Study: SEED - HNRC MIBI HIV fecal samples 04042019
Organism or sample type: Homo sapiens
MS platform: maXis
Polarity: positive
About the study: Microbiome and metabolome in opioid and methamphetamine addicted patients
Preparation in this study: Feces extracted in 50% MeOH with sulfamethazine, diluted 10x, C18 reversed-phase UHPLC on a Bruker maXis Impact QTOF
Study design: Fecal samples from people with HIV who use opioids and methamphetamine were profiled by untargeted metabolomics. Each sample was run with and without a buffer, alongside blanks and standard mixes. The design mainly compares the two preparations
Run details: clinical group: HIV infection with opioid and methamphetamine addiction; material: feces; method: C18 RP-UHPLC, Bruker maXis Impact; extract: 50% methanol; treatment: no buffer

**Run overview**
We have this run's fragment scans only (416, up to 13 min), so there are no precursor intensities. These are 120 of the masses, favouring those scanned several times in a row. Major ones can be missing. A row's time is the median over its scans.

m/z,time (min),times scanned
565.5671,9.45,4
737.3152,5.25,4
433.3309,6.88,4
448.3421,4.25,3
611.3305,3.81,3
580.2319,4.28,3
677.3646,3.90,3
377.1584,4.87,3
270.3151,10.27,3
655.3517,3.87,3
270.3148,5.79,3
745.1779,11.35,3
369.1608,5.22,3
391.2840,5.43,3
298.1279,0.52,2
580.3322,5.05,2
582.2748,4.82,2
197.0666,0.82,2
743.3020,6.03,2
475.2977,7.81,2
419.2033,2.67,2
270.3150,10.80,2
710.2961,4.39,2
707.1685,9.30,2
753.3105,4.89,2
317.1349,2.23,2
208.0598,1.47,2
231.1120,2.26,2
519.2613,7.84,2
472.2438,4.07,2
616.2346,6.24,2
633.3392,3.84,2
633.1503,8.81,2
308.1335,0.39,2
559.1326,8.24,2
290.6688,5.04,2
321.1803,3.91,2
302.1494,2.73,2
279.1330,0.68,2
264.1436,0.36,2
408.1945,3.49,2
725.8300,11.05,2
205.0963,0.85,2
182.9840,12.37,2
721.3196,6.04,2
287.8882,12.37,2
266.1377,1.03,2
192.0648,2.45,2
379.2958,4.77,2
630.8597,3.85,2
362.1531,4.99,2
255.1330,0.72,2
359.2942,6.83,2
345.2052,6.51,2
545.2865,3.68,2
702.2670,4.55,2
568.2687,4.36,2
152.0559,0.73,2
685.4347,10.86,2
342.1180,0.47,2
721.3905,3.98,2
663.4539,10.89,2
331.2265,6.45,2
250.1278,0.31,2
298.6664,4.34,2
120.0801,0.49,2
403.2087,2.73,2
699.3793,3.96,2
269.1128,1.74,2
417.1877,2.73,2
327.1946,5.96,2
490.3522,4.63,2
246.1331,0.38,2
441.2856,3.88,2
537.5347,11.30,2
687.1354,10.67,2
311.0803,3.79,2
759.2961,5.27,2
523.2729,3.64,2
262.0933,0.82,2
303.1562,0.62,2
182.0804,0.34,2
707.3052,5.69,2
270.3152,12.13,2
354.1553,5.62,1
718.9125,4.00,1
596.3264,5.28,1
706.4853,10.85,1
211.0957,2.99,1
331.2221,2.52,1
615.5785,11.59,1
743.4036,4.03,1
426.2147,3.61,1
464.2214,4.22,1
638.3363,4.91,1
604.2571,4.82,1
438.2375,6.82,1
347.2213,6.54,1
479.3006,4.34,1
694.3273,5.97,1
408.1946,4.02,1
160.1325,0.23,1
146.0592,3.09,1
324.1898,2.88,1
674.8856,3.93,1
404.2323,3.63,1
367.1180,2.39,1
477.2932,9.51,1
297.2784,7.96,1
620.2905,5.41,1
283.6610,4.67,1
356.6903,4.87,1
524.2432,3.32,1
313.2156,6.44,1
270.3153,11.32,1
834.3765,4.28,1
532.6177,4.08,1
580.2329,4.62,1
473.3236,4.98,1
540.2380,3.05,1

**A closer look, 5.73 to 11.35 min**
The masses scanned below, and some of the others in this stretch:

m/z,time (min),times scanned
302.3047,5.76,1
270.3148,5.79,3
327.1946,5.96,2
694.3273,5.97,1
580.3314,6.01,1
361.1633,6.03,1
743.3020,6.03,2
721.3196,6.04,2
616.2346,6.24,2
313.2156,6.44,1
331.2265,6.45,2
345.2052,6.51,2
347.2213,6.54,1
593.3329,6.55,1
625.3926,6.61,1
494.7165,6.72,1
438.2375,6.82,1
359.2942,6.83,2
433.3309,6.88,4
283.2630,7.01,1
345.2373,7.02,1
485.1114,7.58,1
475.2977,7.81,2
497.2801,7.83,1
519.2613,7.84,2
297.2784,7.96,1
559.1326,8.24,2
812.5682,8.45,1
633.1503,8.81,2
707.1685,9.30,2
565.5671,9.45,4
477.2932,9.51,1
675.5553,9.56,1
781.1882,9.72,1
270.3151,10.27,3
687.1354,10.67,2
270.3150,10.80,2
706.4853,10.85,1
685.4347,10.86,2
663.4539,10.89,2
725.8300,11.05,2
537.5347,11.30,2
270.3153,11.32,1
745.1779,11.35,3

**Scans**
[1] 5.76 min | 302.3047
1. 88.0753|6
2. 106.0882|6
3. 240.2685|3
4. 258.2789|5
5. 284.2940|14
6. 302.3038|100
Ion formula C18H40NO2+; adduct and structure open.
Peak formulas, by exact mass: 240.2685 C16H34N+ (loss of C2H6O2); 258.2789 C16H36NO+ (loss of C2H4O); 284.2940 C18H38NO+ (loss of H2O); 302.3038 C18H40NO2+ (precursor)

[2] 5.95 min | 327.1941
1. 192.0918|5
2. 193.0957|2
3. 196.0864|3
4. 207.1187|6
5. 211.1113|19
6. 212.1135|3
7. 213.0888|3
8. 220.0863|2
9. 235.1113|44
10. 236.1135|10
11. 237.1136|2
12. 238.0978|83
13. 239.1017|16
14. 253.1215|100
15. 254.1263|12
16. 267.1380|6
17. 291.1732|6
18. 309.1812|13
Ion formula C21H27O3+; adduct and structure open.
Peak formulas, by exact mass: 211.1113 C15H15O+; 238.0978 C16H14O2+•; 253.1215 C17H17O2+ (loss of C4H10O); 267.1380 C18H19O2+ (loss of C3H8O); 291.1732 C21H23O+ (loss of 2 H2O); 309.1812 C21H25O2+ (loss of H2O)
Candidates for C21H26O3 [M+H]+, with the chance of each: 3-(1-hydroxypentyl)-6,6,9-trimethylbenzo[c]chromen-1-ol, CCCCC(O)c1cc(O)c2c(c1)OC(C)(C)c1ccc(C)cc1-2: 0.08; 11-Hydroxycannabinol, CCCCCc1cc(O)c2c(c1)OC(C)(C)c1ccc(CO)cc1-2: 0.03; something else: 0.89

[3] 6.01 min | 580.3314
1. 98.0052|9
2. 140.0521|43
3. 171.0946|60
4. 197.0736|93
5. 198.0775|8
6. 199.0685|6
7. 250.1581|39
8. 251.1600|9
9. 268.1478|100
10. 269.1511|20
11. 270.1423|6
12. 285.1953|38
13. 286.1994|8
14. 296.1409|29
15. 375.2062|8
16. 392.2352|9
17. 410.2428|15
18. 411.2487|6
Tentatively CC(C)c1nc(CN(C)C(=O)NC(C(=O)NC(Cc2ccccc2)CC(O)C(N)Cc2ccccc2)C(C)C)cs1 or a related isomer (C32H45N5O3S, [M+H]+). Likely class: Carboxylic acids and derivatives.
Peak formulas, by exact mass: 98.0052 C4H4NS+; 140.0521 C7H10NS+; 171.0946 C8H15N2S+; 197.0736 C9H13N2OS+; 285.1953 C18H25N2O+
Candidates for C32H45N5O3S [M+H]+, with the chance of each: CC(C)c1nc(CN(C)C(=O)NC(C(=O)NC(Cc2ccccc2)CC(O)C(N)Cc2ccccc2)C(C)C)cs1: 0.46; something else: 0.54

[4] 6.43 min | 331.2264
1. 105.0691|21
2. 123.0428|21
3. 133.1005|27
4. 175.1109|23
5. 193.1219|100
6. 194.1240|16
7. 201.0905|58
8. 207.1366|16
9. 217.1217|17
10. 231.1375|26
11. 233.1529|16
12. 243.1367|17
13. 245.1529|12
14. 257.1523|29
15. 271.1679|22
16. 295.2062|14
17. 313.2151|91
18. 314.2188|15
Tentatively 11-Hydroxy-THC, CCCCCc1cc(O)c2c(c1)OC(C)(C)C1CCC(CO)=CC21 or a related isomer (C21H30O3, [M+H]+).
Peak formulas, by exact mass: 105.0691 C8H9+; 123.0428 C7H7O2+; 133.1005 C10H13+; 175.1109 C12H15O+; 193.1219 C12H17O2+; 201.0905 C13H13O2+; 207.1366 C13H19O2+; 217.1217 C14H17O2+; 231.1375 C15H19O2+; 233.1529 C15H21O2+ (loss of C6H10O); 243.1367 C16H19O2+ (loss of C5H12O); 245.1529 C16H21O2+ (loss of C5H10O); 257.1523 C17H21O2+ (loss of C4H10O); 271.1679 C18H23O2+ (loss of C3H8O); 295.2062 C21H27O+ (loss of 2 H2O); 313.2151 C21H29O2+ (loss of H2O)
Candidates for C21H30O3 [M+H]+, with the chance of each: 11-Hydroxy-THC, CCCCCc1cc(O)c2c(c1)OC(C)(C)C1CCC(CO)=CC21: 0.37; 7-Hydroxycannabidiol, C=C(C)C1CCC(CO)=CC1c1c(O)cc(CCCCC)cc1O: 0.18; 8-Hydroxy-delta-9-THC, CCCCCc1cc(O)c2c(c1)OC(C)(C)C1CC(O)C(C)=CC21: 0.11; 6beta-hydroxycannabidiol, C=C(C)C1CC(O)C(C)=CC1c1c(O)cc(CCCCC)cc1O: 0.09; CCCCCc1cc(O)c2c(c1)OC(C)(C)C1CC=C(C)C(O)C21: 0.04; something else: 0.21

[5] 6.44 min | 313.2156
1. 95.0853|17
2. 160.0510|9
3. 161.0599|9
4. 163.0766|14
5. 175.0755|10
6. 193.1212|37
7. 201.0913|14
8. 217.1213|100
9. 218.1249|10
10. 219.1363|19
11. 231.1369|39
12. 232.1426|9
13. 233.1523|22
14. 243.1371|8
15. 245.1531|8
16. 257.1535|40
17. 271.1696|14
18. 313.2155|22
Appears at about the same time as scan 4, and the two masses fit one molecule, C21H30O3, as [M+H]+ there and [M+H-H2O]+ here. That would make the ion C21H29O2+.
Peak formulas, by exact mass: 95.0853 C7H11+; 161.0599 C10H9O2+; 175.0755 C11H11O2+; 193.1212 C12H17O2+; 201.0913 C13H13O2+; 217.1213 C14H17O2+ (loss of C7H12); 219.1363 C14H19O2+ (loss of C7H10); 231.1369 C15H19O2+ (loss of C6H10); 233.1523 C15H21O2+ (loss of C6H8); 243.1371 C16H19O2+ (loss of C5H10); 245.1531 C16H21O2+ (loss of C5H8); 257.1535 C17H21O2+ (loss of C4H8); 271.1696 C18H23O2+ (loss of C3H6); 313.2155 C21H29O2+ (precursor)
Candidates for C21H30O3 [M+H-H2O]+, with the chance of each: 11-Hydroxy-THC, CCCCCc1cc(O)c2c(c1)OC(C)(C)C1CCC(CO)=CC21: 0.31; 7-Hydroxycannabidiol, C=C(C)C1CCC(CO)=CC1c1c(O)cc(CCCCC)cc1O: 0.14; Cannabielsoin, C=C(C)C1CCC(C)(O)C2Oc3cc(CCCCC)cc(O)c3C12: 0.12; 6beta-hydroxycannabidiol, C=C(C)C1CC(O)C(C)=CC1c1c(O)cc(CCCCC)cc1O: 0.09; CCCCCc1cc(O)c2c(c1)OC(C)(CC(O)C=C(C)C)C=C2: 0.06; something else: 0.28

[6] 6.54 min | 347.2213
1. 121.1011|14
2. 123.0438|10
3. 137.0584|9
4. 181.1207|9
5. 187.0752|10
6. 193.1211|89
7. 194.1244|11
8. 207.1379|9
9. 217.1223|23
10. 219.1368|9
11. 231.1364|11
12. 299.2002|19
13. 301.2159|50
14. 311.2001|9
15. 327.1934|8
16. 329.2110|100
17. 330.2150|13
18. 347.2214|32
Likely formula C21H30O4 ([M+H]+, ion C21H31O4+).
Peak formulas, by exact mass: 121.1011 C9H13+; 123.0438 C7H7O2+; 137.0584 C8H9O2+; 181.1207 C11H17O2+; 187.0752 C12H11O2+; 193.1211 C12H17O2+; 207.1379 C13H19O2+; 217.1223 C14H17O2+; 219.1368 C14H19O2+; 231.1364 C15H19O2+; 299.2002 C20H27O2+ (loss of CH4O2); 301.2159 C20H29O2+ (loss of CH2O2); 311.2001 C21H27O2+ (loss of 2 H2O); 329.2110 C21H29O3+ (loss of H2O); 347.2214 C21H31O4+ (precursor)
Candidates for C21H30O4 [M+H]+, with the chance of each: CCCCCc1cc(O)c2c(c1)OC(C)(C)C1CCC(C(=O)O)CC21 (in silico): 0.08; CCCCCc1cc(O)c2c(c1)OC(C)(C)CCCC(C(=O)O)=CC2: 0.04; CCCCCc1cc(O)c2c(c1)OC1(C(C)C)CCC(C(=O)O)C2C1 (in silico): 0.03; something else: 0.85

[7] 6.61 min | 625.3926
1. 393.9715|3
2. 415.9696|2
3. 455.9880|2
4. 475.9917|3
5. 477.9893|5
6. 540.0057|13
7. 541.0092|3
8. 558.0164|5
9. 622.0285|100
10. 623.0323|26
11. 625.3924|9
Ion formula C32H58NaO10+; adduct and structure open. This ion alone may not settle the call. Some main peaks are unassigned, so the spectrum may be mixed.

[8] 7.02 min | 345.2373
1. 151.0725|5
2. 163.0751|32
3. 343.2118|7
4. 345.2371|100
Tentative composition C20H34NaO3+. This ion alone may not settle the call.
Peak formulas, by exact mass: 151.0725 C7H12NaO2+; 163.0751 C10H11O2+; 345.2371 C20H34NaO3+ (precursor)

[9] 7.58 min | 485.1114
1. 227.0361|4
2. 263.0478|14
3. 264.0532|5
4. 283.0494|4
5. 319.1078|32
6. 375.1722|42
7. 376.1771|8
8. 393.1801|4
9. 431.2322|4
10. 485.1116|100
Ion formula C23H21F3N2NaO3S+; adduct and structure open. This ion alone may not settle the call.

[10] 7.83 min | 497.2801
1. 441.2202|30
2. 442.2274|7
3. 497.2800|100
Ion formula C28H43NaO4P+; adduct and structure open. This ion alone may not settle the call.

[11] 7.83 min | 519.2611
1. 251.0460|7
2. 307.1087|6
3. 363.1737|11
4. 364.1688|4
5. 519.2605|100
Tentative composition C32H36N2NaO3+. This ion alone may not settle the call.
Peak formulas, by exact mass: 363.1737 C27H23O+; 364.1688 C26H22NO+; 519.2605 C32H36N2NaO3+ (precursor)

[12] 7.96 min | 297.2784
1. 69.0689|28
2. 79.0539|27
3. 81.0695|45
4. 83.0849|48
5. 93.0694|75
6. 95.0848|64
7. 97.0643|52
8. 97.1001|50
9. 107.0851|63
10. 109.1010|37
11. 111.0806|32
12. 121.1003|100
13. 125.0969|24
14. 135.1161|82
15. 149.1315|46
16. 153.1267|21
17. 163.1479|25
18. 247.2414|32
Likely formula C19H36O2 ([M+H]+, ion C19H37O2+). Likely class: Fatty Acyls.
Peak formulas, by exact mass: 69.0689 C5H9+; 79.0539 C6H7+; 81.0695 C6H9+; 83.0849 C6H11+; 93.0694 C7H9+; 95.0848 C7H11+; 97.0643 C6H9O+; 97.1001 C7H13+; 107.0851 C8H11+; 109.1010 C8H13+; 111.0806 C7H11O+; 121.1003 C9H13+; 135.1161 C10H15+; 149.1315 C11H17+; 153.1267 C10H17O+; 163.1479 C12H19+; 247.2414 C18H31+

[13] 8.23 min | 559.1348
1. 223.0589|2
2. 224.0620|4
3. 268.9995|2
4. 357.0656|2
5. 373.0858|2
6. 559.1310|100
Likely siloxane background ion. A better scan would help confirm this.

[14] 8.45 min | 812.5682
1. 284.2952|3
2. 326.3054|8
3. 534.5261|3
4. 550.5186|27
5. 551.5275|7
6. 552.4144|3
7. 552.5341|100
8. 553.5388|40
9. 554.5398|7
Likely formula C41H82NO12P ([M+H]+, ion C41H83NO12P+).
Peak formulas, by exact mass: 326.3054 C20H40NO2+; 550.5186 C35H68NO3+; 552.5341 C35H70NO3+

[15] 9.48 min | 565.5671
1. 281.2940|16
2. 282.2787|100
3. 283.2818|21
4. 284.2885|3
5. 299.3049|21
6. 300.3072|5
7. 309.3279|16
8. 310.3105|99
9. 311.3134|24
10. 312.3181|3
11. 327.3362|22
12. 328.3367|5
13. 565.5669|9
Likely N-[2-(hexadecanoylamino)ethyl]octadecanamide, CCCCCCCCCCCCCCCCCC(=O)NCCNC(=O)CCCCCCCCCCCCCCC or a close isomer (C36H72N2O2, [M+H]+). Likely class: Fatty Acyls.
Peak formulas, by exact mass: 281.2940 C18H37N2+; 282.2787 C18H36NO+; 299.3049 C18H39N2O+; 310.3105 C20H40NO+; 327.3362 C20H43N2O+; 565.5669 C36H73N2O2+ (precursor)

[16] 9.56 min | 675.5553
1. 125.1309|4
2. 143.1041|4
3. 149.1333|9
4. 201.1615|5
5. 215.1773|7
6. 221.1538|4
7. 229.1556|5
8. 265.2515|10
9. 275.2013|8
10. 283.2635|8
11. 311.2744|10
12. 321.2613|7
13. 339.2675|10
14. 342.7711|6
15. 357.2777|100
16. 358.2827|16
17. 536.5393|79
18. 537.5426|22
Tentative composition C42H75O6+.

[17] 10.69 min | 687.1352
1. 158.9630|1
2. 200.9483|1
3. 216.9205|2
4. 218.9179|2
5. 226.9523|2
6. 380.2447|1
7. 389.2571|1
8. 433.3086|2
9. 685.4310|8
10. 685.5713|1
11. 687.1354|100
Likely inorganic or metal-containing ion. A better scan would help confirm this.

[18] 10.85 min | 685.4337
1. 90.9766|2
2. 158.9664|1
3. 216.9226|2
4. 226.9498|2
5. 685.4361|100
Ion formula C42H63NaO4P+; adduct and structure open. This ion alone may not settle the call.

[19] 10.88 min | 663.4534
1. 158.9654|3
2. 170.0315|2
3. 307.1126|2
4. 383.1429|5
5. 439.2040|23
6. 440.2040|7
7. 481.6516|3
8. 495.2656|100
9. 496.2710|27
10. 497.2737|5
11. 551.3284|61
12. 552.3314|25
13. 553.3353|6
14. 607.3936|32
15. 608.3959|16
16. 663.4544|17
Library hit: Tris(2,4-di-tert-butylphenyl)phosphate; C42H63O4P; [M+H]+; CC(C)(C)c1ccc(OP(=O)(Oc2ccc(C(C)(C)C)cc2C(C)(C)C)Oc2ccc(C(C)(C)C)cc2C(C)(C)C)c(C(C)(C)C)c1. Belongs to Organic acids and derivatives > Organic phosphoric acids and derivatives.
Peak formulas, by exact mass: 439.2040 C26H32O4P+; 495.2656 C30H40O4P+; 551.3284 C34H48O4P+; 663.4544 C42H64O4P+ (precursor)

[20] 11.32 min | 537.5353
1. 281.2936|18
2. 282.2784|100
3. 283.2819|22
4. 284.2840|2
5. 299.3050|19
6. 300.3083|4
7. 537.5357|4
Tentatively N-[2-(hexadecanoylamino)ethyl]hexadecanamide, CCCCCCCCCCCCCCCC(=O)NCCNC(=O)CCCCCCCCCCCCCCC or a related isomer (C34H68N2O2, [M+H]+). Likely class: Fatty Acyls.
Peak formulas, by exact mass: 281.2936 C18H37N2+; 282.2784 C18H36NO+; 299.3050 C18H39N2O+; 537.5357 C34H69N2O2+ (precursor)

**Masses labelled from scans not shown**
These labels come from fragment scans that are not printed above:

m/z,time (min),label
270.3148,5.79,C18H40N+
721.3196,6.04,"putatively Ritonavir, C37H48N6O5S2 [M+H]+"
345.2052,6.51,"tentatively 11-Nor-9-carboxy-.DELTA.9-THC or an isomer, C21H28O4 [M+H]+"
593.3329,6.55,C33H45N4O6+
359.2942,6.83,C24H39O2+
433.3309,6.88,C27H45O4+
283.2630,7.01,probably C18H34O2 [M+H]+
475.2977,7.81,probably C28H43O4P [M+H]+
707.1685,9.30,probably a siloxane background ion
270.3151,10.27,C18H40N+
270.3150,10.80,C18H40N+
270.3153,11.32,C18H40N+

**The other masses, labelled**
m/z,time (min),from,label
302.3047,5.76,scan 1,C18H40NO2+
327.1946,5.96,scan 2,C21H27O3+
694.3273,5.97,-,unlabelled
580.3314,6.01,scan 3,"tentatively CC(C)c1nc(CN(C)C(=O)NC(C(=O)NC(Cc2ccccc2)CC(O)C(N)Cc2ccccc2)C(C)C)cs1 or an isomer, C32H45N5O3S [M+H]+"
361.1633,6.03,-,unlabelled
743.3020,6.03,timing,probably [M+Na]+ of the molecule that gives 721.3196 (putatively Ritonavir)
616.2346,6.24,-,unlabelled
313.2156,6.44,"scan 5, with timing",probably [M+H-H2O]+ of the molecule that gives 331.2265 (tentatively 11-Hydroxy-THC or an isomer)
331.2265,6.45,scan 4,"tentatively 11-Hydroxy-THC or an isomer, C21H30O3 [M+H]+"
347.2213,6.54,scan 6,probably C21H30O4 [M+H]+
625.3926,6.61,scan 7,probably C32H58NaO10+ (the spectrum may be mixed)
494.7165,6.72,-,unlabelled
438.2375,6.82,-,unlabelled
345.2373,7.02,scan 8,tentatively C20H34NaO3+
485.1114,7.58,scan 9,probably C23H21F3N2NaO3S+
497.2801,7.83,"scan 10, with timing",probably [M+Na]+ of the molecule that gives 475.2977 (C28H43O4P)
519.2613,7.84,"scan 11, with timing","tentatively C32H36N2NaO3+, though it may just be [M+2Na-H]+ of the molecule that gives 475.2977 (C28H43O4P)"
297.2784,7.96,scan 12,probably C19H36O2 [M+H]+
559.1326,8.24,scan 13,probably a siloxane background ion
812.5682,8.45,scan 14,probably C41H82NO12P [M+H]+
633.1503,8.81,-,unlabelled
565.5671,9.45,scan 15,"likely N-[2-(hexadecanoylamino)ethyl]octadecanamide or an isomer, C36H72N2O2 [M+H]+, usually a lab contaminant"
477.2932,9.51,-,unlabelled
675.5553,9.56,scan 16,tentatively C42H75O6+
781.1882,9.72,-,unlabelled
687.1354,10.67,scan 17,probably an inorganic or metal-containing ion
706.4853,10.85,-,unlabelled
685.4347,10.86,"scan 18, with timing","probably [M+Na]+ of the molecule that gives 663.4539 (putatively Tris(2,4-di-tert-butylphenyl)phosphate), usually a lab contaminant"
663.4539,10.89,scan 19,"putatively Tris(2,4-di-tert-butylphenyl)phosphate, C42H63O4P [M+H]+, usually a lab contaminant"
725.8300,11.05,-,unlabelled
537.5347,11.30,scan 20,"tentatively N-[2-(hexadecanoylamino)ethyl]hexadecanamide or an isomer, C34H68N2O2 [M+H]+, usually a lab contaminant"
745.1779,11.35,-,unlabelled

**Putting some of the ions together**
- At 6.04 min, 2 masses probably come from one molecule, putatively Ritonavir (C37H48N6O5S2): 721.3196 [M+H]+ and 743.3020 [M+Na]+.
- At 6.45 min, 2 masses probably come from one molecule, tentatively 11-Hydroxy-THC or an isomer (C21H30O3): 331.2265 [M+H]+ and 313.2156 [M+H-H2O]+.
- At 7.81 min, 2 masses probably come from one molecule, C28H43O4P: 475.2977 [M+H]+ and 497.2801 [M+Na]+.
- At 10.89 min, 2 masses probably come from one molecule, putatively Tris(2,4-di-tert-butylphenyl)phosphate (C42H63O4P), usually a lab contaminant: 663.4539 [M+H]+ and 685.4347 [M+Na]+.